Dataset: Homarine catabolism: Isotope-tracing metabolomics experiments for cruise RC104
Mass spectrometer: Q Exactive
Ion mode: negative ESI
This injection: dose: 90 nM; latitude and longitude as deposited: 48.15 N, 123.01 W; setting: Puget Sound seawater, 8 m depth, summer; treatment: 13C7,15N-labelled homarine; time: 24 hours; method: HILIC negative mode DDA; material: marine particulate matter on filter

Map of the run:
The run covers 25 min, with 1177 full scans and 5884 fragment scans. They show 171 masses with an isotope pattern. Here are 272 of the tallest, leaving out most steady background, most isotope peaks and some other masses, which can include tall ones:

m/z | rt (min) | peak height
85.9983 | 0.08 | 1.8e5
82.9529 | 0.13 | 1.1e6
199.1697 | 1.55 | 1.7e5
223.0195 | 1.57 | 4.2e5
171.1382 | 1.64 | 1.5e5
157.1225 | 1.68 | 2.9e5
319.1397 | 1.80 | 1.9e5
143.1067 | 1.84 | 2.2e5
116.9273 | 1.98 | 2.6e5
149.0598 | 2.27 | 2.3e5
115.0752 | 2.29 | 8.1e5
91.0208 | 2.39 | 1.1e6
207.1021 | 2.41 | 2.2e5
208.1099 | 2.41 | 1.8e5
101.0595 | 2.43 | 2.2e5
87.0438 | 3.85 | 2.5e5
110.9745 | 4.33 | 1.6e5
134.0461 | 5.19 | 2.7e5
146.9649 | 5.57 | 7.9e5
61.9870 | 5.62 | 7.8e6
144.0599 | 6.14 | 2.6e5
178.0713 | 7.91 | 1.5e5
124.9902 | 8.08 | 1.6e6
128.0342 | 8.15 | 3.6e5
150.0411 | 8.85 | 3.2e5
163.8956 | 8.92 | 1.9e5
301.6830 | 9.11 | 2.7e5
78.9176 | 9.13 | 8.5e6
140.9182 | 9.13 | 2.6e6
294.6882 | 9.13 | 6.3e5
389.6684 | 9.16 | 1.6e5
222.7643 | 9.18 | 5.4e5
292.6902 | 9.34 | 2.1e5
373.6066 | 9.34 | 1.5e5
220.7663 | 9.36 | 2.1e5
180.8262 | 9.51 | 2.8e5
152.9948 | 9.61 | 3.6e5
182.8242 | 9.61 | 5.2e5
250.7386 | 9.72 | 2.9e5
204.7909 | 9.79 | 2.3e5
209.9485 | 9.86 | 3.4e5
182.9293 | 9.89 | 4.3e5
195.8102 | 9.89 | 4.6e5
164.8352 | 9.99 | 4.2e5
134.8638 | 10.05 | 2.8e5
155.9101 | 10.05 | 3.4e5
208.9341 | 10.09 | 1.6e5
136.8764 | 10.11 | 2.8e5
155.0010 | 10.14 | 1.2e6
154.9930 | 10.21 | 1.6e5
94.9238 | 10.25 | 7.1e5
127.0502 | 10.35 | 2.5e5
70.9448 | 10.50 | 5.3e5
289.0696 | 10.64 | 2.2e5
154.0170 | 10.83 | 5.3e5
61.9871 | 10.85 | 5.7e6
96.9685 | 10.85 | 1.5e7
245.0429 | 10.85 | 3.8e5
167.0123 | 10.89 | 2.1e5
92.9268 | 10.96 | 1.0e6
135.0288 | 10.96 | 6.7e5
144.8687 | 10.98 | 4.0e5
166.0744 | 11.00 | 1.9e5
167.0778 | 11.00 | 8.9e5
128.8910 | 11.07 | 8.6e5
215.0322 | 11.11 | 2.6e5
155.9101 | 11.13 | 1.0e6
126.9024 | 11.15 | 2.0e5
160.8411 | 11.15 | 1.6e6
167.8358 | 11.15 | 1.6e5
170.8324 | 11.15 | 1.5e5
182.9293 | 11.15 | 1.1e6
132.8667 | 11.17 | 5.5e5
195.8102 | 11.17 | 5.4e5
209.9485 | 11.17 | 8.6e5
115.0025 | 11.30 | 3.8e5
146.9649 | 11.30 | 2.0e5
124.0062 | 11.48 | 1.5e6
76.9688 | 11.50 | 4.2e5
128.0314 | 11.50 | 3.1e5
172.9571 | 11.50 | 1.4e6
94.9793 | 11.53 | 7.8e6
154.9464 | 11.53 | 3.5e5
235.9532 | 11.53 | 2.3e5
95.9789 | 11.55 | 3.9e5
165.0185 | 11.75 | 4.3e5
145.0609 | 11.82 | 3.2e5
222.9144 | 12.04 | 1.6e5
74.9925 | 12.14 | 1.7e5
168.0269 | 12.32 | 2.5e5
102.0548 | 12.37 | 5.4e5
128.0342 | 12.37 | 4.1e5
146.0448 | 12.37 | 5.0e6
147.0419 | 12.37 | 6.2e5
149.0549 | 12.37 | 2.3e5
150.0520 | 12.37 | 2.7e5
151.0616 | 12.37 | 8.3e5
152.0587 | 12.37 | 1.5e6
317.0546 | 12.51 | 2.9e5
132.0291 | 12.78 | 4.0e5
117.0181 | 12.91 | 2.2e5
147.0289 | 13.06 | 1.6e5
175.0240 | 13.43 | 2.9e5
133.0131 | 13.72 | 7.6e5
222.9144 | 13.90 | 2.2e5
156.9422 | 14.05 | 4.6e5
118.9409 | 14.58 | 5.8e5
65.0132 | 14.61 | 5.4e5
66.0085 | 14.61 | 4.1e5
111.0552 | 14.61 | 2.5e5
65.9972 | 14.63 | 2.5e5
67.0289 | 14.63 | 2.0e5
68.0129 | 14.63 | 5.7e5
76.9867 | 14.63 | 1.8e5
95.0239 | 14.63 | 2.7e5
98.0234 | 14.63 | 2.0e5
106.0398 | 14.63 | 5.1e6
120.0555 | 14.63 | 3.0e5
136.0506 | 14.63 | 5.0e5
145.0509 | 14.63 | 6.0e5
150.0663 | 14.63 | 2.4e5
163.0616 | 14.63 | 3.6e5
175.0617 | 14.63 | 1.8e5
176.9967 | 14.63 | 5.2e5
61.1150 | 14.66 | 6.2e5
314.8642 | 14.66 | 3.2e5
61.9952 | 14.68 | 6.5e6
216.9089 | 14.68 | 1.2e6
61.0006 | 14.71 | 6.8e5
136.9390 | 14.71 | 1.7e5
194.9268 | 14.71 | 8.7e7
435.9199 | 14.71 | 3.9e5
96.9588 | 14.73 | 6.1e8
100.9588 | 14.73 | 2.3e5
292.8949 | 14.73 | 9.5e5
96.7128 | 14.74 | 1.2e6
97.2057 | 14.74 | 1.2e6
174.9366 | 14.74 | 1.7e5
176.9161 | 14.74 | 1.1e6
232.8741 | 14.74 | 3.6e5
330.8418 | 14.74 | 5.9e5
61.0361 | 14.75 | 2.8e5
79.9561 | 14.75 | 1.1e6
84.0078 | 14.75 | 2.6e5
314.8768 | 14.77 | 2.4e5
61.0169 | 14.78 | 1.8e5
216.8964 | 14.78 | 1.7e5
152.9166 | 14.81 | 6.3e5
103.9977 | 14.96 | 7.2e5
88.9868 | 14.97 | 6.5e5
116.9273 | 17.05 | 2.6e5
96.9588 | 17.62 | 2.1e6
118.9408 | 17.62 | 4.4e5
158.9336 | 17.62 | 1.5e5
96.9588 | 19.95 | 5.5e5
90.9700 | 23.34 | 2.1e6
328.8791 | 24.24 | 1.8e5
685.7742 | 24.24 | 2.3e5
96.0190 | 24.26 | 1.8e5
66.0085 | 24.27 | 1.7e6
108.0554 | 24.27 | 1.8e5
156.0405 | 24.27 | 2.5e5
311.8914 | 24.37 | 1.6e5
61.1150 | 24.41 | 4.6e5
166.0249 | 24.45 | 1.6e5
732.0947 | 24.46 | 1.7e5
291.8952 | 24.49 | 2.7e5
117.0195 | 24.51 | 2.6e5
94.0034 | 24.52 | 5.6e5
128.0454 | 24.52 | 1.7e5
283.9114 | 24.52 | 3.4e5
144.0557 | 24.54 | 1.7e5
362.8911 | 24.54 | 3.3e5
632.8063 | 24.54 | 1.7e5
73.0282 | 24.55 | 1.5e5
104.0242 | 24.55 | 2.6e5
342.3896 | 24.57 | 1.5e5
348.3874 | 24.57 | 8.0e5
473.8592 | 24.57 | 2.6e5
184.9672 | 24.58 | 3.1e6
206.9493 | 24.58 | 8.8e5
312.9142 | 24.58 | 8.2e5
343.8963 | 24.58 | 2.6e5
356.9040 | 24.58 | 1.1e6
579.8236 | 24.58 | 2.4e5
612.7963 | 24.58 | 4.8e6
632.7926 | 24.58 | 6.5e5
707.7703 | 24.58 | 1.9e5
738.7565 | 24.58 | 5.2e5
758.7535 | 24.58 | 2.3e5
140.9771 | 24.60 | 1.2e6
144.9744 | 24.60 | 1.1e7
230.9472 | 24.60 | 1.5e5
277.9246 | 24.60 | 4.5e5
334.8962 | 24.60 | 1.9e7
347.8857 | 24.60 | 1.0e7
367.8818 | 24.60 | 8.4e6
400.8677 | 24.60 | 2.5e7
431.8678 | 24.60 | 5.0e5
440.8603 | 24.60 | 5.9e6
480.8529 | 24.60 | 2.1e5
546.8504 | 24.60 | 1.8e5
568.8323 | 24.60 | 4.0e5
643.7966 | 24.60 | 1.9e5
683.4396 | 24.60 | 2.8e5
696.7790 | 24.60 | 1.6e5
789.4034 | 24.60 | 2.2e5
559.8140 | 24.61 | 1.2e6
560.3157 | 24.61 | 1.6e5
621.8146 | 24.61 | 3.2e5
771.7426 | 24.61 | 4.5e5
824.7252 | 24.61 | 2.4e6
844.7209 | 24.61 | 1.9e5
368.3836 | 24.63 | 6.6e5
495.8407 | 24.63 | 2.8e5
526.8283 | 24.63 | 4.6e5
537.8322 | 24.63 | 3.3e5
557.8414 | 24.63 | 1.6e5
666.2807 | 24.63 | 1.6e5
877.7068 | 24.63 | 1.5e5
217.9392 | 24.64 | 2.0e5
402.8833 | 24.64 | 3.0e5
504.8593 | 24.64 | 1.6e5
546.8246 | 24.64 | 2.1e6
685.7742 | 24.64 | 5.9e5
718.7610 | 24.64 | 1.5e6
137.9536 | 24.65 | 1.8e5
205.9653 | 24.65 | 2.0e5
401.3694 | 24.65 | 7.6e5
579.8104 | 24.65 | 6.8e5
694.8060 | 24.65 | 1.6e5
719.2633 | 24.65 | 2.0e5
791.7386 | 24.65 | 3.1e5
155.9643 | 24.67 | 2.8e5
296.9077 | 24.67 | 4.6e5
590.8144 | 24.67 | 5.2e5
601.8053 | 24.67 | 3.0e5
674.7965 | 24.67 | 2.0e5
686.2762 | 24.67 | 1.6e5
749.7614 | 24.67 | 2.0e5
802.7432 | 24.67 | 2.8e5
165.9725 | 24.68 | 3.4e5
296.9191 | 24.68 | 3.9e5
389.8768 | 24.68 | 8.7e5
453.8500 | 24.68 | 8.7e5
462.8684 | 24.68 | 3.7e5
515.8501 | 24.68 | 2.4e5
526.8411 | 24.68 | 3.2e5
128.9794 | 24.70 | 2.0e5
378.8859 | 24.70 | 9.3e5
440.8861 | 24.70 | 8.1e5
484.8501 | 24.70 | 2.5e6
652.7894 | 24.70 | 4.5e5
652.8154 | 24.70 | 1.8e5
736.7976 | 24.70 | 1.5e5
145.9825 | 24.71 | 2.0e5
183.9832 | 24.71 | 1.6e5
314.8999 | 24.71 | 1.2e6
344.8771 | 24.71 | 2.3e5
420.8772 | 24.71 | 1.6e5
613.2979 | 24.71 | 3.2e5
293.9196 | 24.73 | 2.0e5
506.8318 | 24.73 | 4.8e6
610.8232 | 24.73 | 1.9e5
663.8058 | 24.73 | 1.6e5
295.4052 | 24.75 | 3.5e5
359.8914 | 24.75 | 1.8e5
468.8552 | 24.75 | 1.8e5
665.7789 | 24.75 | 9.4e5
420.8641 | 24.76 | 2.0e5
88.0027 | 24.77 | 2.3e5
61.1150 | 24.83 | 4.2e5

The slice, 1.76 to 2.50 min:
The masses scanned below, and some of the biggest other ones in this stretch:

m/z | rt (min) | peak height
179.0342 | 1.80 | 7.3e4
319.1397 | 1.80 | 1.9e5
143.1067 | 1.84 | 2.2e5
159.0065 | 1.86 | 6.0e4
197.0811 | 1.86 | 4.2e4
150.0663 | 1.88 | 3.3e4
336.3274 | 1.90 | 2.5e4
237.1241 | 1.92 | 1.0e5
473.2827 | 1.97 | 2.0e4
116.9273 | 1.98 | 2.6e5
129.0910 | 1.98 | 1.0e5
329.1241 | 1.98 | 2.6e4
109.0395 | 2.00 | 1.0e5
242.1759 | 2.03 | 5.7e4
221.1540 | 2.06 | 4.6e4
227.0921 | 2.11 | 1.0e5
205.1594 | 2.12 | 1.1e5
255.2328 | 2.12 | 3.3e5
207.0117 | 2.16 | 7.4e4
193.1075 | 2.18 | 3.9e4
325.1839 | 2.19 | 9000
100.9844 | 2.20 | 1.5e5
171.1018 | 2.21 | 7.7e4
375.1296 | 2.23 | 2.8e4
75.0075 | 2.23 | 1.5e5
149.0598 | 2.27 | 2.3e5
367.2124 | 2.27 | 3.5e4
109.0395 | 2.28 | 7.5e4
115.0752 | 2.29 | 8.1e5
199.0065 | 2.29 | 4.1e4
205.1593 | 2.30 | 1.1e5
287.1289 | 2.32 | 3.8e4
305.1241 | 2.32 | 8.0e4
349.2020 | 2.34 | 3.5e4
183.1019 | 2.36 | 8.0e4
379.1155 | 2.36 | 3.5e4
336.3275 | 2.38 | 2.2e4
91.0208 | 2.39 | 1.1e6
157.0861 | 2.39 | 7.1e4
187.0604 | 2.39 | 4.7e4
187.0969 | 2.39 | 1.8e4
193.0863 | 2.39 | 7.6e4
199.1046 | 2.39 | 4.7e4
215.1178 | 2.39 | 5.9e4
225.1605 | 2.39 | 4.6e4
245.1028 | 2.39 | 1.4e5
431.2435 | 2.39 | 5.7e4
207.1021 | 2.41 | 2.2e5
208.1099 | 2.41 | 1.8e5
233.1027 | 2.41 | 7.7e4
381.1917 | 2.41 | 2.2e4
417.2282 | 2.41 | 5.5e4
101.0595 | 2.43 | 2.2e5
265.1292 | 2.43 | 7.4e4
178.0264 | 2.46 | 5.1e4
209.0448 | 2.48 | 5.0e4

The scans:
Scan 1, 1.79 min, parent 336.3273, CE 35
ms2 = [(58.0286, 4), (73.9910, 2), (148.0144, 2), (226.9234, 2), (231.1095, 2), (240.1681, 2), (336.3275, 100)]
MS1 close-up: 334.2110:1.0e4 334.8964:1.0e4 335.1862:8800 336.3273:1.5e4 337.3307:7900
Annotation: Best ion formula, uncertain: C22H42NO-. This scan alone may not settle the call.

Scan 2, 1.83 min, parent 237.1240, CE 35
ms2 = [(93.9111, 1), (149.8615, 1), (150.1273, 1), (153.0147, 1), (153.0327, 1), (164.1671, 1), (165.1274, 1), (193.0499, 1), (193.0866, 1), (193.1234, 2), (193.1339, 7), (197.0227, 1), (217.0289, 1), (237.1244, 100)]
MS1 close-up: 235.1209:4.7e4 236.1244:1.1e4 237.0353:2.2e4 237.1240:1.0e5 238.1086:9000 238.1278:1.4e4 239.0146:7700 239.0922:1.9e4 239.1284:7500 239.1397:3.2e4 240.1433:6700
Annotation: The ion is C12H17N2O3-. This scan alone may not settle the call.

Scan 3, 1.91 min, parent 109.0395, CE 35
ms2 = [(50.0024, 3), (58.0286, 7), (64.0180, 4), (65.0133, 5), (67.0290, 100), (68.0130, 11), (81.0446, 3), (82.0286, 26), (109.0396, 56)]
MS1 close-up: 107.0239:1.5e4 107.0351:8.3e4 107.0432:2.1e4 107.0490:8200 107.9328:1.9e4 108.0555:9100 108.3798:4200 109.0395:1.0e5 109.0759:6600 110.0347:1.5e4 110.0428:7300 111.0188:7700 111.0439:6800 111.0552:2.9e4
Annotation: Mass differences fit HCN to 82.0286, C2H2O to 67.0290.

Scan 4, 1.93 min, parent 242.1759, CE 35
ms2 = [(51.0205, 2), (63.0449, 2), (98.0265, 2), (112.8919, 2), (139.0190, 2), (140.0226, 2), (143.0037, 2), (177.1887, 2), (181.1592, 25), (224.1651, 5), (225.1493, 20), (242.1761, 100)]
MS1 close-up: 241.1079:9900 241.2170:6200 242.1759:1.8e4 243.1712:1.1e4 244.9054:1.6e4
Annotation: The ion is C13H24NO3-. This scan alone may not settle the call.

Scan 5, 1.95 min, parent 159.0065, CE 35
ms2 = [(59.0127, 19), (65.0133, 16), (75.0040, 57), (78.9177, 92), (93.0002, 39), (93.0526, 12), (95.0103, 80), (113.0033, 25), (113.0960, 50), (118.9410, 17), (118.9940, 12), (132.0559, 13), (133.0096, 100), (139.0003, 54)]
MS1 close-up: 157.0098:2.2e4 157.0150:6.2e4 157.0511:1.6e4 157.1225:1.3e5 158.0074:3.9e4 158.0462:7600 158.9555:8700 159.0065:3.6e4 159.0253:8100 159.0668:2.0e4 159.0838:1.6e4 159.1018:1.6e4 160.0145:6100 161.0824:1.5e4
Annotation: Best ion formula, uncertain: C7H4NaO3-. Another ion of the same compound would help confirm this. Much of the strong signal is not assigned to this ion. The spectrum may be mixed.

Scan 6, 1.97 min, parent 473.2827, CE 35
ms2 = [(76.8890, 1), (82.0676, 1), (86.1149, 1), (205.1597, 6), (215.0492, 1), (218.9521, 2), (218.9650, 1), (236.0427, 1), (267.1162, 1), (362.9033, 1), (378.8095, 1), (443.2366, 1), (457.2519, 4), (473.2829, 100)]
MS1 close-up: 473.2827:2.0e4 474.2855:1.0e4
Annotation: Best ion formula, uncertain: C28H42O4P-. This scan alone may not settle the call. Confidence 0.76.
Ranked candidates for C28H43O4P [M-H]-:
bis(3,5-ditert-butyl-4-hydroxyphenyl)phosphinic acid, CC(C)(C)c1cc(P(=O)(O)c2cc(C(C)(C)C)c(O)c(C(C)(C)C)c2)cc(C(C)(C)C)c1O (23%)
bis(2,4-ditert-butylphenyl) hydrogen phosphate, CC(C)(C)c1ccc(OP(=O)(O)Oc2ccc(C(C)(C)C)cc2C(C)(C)C)c(C(C)(C)C)c1 (10%)
CC(C)(C)CC(C)(C)c1ccc(OP(=O)(O)Oc2ccc(C(C)(C)CC(C)(C)C)cc2)cc1 (4%)
other (63%)
Peaks:
205.1597 C14H21O-
215.0492 C9H12O4P-
267.1162 C14H20O3P-
443.2366 C26H36O4P- loss of C2H6
457.2519 C27H38O4P- loss of CH4
473.2829 precursor

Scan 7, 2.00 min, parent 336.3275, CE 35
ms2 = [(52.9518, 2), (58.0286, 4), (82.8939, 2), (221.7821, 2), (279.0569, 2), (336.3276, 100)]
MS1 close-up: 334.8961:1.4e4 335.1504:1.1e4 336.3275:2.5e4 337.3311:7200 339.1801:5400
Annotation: Best ion formula, uncertain: C22H42NO-.

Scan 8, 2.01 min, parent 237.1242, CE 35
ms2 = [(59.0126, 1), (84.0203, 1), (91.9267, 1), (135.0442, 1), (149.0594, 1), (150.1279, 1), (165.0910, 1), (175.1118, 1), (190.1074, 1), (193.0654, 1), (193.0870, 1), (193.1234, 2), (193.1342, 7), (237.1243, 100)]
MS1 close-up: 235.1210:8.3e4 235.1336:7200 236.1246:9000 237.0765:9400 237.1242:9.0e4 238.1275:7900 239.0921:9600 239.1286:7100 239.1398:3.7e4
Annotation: The ion is C12H17N2O3-. This scan alone may not settle the call.

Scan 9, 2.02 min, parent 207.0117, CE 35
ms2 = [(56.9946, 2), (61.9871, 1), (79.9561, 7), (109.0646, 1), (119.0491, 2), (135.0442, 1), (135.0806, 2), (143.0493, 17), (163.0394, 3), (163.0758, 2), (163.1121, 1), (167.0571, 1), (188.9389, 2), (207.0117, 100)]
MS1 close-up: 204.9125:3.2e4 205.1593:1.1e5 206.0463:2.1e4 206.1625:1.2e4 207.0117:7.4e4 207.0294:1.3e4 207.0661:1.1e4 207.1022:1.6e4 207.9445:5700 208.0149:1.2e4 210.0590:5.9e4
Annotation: [M-H]- of C10H8O3S; best candidate, uncertain: 2-Naphthalenesulfonic acid, O=S(=O)(O)c1ccc2ccccc2c1.

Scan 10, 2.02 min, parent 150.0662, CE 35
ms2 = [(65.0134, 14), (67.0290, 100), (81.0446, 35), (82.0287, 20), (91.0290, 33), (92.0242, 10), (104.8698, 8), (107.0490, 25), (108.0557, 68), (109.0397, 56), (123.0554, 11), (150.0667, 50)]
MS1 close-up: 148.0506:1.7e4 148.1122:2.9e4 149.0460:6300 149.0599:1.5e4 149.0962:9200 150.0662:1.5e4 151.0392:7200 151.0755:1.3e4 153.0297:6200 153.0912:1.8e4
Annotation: Mass differences fit HCN to 123.0554, C2H2O to 108.0557.

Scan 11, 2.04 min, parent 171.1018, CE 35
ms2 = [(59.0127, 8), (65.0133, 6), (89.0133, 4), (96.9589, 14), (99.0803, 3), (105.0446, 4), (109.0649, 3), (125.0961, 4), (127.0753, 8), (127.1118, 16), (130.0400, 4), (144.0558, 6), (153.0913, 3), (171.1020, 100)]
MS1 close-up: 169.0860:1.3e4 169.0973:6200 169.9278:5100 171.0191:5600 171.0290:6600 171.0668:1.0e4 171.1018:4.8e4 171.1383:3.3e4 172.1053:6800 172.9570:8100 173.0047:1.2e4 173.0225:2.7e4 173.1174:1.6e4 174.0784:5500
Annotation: The ion is C9H15O3-. This scan alone may not settle the call. The spectrum may be mixed.

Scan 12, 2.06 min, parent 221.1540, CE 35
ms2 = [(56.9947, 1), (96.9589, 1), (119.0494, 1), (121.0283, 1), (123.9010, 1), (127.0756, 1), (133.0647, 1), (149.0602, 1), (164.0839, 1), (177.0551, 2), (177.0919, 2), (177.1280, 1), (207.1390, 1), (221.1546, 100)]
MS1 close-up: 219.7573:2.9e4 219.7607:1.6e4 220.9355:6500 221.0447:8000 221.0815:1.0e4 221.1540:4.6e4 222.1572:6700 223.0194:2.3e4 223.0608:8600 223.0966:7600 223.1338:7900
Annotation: The ion is C14H21O2-. May be an in-source fragment.

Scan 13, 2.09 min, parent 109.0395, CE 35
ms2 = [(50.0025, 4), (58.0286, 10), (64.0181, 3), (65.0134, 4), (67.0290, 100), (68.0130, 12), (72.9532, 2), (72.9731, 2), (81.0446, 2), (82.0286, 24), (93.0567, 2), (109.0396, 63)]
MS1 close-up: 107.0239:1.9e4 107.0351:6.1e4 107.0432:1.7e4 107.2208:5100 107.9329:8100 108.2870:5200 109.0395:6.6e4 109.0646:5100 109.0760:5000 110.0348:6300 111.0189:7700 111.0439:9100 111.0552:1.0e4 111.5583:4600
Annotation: Mass differences fit HCN to 82.0286, C2H2O to 67.0290.

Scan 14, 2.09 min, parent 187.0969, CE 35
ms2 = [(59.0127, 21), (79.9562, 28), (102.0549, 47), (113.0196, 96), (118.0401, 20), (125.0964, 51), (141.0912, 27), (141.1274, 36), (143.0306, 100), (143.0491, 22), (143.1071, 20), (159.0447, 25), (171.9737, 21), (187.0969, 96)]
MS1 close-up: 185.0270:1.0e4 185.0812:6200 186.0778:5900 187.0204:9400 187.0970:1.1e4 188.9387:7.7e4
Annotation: Best ion formula, uncertain: C9H15O4-. Another ion of the same compound would help confirm this.

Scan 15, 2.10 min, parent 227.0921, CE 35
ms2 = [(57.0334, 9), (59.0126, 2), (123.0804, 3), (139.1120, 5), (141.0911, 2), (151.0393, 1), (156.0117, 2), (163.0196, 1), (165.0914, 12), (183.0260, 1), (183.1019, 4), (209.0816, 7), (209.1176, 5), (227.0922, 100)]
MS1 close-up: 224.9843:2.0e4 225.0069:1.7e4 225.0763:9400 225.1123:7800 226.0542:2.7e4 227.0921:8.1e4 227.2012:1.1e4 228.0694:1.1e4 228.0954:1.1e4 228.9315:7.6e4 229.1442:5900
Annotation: Best ion formula, uncertain: C11H15O5-.

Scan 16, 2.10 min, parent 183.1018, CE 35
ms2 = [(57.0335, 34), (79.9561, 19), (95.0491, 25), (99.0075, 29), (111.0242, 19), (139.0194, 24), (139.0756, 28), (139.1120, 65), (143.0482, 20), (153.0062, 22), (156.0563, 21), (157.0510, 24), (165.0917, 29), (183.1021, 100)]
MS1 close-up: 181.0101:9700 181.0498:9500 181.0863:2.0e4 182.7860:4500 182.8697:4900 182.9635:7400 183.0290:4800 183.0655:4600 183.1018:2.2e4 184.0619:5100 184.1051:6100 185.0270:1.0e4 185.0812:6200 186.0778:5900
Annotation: The ion is C10H15O3-. This scan alone may not settle the call. The spectrum may be mixed.

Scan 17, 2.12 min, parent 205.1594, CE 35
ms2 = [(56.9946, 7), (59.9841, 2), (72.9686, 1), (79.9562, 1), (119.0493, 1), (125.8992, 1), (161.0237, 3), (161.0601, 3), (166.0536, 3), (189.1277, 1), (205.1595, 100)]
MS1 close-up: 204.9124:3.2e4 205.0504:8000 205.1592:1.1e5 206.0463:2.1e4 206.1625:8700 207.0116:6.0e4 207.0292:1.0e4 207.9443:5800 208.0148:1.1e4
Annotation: Best ion formula, uncertain: C14H21O-. May be an in-source fragment.

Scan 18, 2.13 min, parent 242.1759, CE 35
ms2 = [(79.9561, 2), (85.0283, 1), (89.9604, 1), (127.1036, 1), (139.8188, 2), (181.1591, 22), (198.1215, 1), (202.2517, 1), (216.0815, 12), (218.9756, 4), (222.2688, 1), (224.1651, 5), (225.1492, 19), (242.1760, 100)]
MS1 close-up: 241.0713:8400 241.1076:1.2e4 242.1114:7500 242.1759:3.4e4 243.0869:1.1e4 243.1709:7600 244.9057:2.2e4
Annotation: C13H24NO3-; most likely C13H25NO3 as [M-H]-. No structure assigned.

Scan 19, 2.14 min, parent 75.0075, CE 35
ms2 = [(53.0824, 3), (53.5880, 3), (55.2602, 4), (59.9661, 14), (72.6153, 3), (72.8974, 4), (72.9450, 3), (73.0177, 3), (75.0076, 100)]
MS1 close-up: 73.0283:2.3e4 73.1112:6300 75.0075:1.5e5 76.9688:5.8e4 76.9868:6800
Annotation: Reads as inorganic or metal-containing ion. Confidence 0.65.

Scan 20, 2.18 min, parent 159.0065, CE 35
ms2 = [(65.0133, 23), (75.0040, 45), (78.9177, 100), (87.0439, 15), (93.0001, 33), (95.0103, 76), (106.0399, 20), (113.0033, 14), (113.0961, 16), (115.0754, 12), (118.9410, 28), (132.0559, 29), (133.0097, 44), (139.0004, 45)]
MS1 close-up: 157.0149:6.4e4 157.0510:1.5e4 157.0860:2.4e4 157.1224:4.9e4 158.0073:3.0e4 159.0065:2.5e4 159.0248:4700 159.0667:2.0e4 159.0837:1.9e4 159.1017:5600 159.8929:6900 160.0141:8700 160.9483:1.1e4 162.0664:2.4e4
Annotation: The ion is C7H4NaO3-. Another ion of the same compound would help confirm this. Much of the strong signal is not assigned to this ion. The spectrum may be mixed.

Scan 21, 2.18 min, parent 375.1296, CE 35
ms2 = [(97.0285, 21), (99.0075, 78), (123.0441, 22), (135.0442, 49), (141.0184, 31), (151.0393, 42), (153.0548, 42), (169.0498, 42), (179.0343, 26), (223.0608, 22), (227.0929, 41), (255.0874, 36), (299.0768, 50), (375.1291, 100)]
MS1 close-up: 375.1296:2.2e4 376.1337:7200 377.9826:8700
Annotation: The ion is C16H23O10-.

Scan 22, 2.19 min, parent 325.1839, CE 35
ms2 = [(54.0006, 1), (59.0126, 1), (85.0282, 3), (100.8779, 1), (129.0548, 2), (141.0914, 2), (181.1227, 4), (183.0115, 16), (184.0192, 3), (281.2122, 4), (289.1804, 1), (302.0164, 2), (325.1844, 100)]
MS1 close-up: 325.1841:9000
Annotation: Best ion formula, uncertain: C18H29O3S-.

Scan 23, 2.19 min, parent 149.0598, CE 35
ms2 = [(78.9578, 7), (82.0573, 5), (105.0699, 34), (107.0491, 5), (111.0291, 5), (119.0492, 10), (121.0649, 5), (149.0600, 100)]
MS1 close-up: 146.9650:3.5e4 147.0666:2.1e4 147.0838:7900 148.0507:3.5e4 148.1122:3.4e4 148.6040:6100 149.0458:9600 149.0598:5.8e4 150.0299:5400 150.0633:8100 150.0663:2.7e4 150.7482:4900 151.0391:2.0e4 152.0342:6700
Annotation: Mass differences fit CO to 121.0649, CH2O to 119.0492, C2H2O to 107.0491, CO2 to 105.0699.

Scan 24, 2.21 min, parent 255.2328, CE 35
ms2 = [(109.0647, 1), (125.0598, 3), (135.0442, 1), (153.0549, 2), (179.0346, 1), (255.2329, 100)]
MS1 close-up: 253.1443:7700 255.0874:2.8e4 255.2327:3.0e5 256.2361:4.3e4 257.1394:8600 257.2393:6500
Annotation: C16H31O2-; most likely C16H32O2 as [M-H]-. No structure assigned.

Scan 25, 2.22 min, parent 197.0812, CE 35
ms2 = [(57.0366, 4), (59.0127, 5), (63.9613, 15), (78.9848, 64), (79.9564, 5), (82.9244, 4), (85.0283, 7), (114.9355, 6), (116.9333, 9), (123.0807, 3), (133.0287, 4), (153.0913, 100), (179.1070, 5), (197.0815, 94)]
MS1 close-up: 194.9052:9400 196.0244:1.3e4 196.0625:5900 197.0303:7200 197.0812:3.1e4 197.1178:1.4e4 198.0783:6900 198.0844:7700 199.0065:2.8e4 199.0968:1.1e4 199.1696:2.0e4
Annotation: Best ion formula, uncertain: C10H13O4-. This scan alone may not settle the call.

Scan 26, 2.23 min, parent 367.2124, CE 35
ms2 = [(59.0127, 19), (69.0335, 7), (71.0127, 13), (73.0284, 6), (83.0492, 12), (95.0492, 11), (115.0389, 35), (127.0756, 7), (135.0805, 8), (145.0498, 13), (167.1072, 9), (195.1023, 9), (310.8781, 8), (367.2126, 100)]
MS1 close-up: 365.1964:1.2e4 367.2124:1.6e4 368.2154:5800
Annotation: C20H31O6-; most likely C20H32O6 as [M-H]-. No structure assigned.

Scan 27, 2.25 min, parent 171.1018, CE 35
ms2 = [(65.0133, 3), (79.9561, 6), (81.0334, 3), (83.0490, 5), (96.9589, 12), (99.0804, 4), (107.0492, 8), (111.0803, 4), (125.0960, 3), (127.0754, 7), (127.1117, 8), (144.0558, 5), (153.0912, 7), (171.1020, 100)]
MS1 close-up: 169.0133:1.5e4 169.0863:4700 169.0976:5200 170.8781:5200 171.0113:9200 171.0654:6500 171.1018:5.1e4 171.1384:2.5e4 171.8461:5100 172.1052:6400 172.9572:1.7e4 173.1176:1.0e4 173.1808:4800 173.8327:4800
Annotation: The ion is C9H15O3-. This scan alone may not settle the call.

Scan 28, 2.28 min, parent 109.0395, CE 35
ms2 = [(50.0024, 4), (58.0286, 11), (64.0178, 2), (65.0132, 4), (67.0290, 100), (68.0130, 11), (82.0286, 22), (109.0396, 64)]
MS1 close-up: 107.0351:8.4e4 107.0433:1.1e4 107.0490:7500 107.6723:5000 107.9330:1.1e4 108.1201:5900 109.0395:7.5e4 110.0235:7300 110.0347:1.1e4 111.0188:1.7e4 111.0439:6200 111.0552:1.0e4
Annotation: Mass differences fit HCN to 82.0286, C2H2O to 67.0290.

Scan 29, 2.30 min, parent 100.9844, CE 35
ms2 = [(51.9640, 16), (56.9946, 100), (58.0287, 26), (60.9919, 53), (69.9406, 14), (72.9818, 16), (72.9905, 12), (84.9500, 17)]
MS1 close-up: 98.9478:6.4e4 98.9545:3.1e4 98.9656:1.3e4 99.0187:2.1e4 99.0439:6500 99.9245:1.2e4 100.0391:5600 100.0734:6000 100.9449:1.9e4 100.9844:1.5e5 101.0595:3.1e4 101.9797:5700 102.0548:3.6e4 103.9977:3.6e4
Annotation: Mass differences fit CO to 72.9905, CO2 to 56.9946.

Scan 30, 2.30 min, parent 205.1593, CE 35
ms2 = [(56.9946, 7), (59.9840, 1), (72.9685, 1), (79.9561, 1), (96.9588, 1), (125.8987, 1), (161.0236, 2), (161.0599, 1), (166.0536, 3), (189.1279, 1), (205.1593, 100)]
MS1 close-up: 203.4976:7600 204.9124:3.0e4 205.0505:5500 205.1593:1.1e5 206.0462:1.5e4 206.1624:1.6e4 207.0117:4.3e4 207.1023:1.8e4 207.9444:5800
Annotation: Best ion formula, uncertain: C14H21O-. May be an in-source fragment.

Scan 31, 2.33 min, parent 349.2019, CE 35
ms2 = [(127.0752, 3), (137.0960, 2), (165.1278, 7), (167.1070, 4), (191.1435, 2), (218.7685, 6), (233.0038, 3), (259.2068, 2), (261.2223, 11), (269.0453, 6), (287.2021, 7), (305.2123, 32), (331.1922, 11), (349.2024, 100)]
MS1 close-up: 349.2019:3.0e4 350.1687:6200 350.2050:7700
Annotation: C20H29O5-; most likely C20H30O5 as [M-H]-. No structure assigned. Confidence 0.97.
Peaks:
259.2068 C18H27O- loss of C2H2O4
261.2223 C18H29O- loss of C2O4
287.2021 C19H27O2- loss of CH2O3
305.2123 C19H29O3- loss of CO2
331.1922 C20H27O4- loss of H2O
349.2024 precursor

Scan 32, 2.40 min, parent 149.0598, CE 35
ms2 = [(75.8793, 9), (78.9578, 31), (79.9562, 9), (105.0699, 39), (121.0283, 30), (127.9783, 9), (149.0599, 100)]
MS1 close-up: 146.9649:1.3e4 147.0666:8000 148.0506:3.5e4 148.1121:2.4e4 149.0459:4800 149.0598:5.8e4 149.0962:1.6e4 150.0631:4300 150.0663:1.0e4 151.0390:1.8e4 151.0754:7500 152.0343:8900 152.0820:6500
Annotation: Mass differences fit C2H4 to 121.0283, CO2 to 105.0699.

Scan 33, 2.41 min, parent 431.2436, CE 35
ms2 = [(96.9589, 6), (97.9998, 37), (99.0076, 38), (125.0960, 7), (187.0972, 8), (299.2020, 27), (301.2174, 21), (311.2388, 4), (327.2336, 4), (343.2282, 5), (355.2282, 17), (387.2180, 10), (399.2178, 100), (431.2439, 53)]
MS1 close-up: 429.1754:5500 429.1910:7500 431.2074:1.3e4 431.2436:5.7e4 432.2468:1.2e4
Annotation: Mass differences fit CH4O to 399.2178, C5H8O4 to 299.2020.

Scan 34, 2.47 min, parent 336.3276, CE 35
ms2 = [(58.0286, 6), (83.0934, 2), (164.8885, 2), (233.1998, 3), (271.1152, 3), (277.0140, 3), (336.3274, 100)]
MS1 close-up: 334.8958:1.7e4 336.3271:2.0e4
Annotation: Best ion formula, uncertain: C22H42NO-. This scan alone may not settle the call.

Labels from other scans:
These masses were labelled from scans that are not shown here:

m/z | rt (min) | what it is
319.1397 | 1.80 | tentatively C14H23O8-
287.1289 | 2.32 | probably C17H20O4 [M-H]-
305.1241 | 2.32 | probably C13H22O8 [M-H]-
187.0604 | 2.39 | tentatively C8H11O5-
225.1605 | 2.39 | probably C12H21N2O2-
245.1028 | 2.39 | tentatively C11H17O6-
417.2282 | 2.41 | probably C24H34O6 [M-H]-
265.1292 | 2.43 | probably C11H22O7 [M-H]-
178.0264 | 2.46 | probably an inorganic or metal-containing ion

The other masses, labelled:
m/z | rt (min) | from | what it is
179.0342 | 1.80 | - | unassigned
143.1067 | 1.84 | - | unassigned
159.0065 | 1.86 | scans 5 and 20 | tentatively C7H4NaO3- (the spectrum may be mixed)
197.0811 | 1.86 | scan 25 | tentatively C10H13O4-
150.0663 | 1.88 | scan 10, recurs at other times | unassigned (perhaps background, or a peak's tail)
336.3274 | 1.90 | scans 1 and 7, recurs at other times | tentatively C22H42NO- (perhaps background, or a peak's tail)
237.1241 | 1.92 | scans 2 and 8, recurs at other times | probably C12H17N2O3- (perhaps background, or a peak's tail)
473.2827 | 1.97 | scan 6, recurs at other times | tentatively C28H42O4P- (perhaps background, or a peak's tail)
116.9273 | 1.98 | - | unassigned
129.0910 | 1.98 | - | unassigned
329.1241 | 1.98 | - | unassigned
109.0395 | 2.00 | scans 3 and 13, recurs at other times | unassigned (perhaps background, or a peak's tail)
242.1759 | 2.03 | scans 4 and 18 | probably C13H25NO3 [M-H]-
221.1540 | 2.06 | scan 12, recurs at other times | probably C14H21O2- (perhaps background, or a peak's tail)
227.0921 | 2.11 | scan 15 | tentatively C11H15O5-
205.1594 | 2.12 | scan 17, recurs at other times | tentatively C14H21O- (perhaps background, or a peak's tail)
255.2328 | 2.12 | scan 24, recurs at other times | probably C16H32O2 [M-H]- (perhaps background, or a peak's tail)
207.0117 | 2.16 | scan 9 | tentatively 2-Naphthalenesulfonic acid, C10H8O3S [M-H]-, usually a lab contaminant
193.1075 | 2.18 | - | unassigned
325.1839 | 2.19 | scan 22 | tentatively C18H29O3S-
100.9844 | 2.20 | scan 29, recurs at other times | unassigned (perhaps background, or a peak's tail)
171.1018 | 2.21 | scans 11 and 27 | probably C9H15O3- (the spectrum may be mixed)
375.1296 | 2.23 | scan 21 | probably C16H23O10-
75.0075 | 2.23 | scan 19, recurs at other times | probably an inorganic or metal-containing ion (perhaps background, or a peak's tail)
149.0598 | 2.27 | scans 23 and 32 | unassigned
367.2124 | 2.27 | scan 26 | probably C20H32O6 [M-H]-
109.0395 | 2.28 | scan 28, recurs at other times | unassigned (perhaps background, or a peak's tail)
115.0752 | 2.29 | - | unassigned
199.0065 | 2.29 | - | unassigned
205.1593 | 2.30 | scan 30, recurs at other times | tentatively C14H21O- (perhaps background, or a peak's tail)
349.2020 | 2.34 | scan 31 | probably C20H30O5 [M-H]-
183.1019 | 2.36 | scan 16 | probably C10H15O3- (the spectrum may be mixed)
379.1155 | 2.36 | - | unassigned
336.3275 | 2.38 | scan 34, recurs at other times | tentatively C22H42NO- (perhaps background, or a peak's tail)
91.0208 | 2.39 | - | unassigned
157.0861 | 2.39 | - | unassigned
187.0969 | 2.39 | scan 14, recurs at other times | tentatively C9H15O4- (perhaps background, or a peak's tail)
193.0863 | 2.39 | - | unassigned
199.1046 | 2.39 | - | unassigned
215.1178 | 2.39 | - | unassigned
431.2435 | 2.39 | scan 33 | unassigned
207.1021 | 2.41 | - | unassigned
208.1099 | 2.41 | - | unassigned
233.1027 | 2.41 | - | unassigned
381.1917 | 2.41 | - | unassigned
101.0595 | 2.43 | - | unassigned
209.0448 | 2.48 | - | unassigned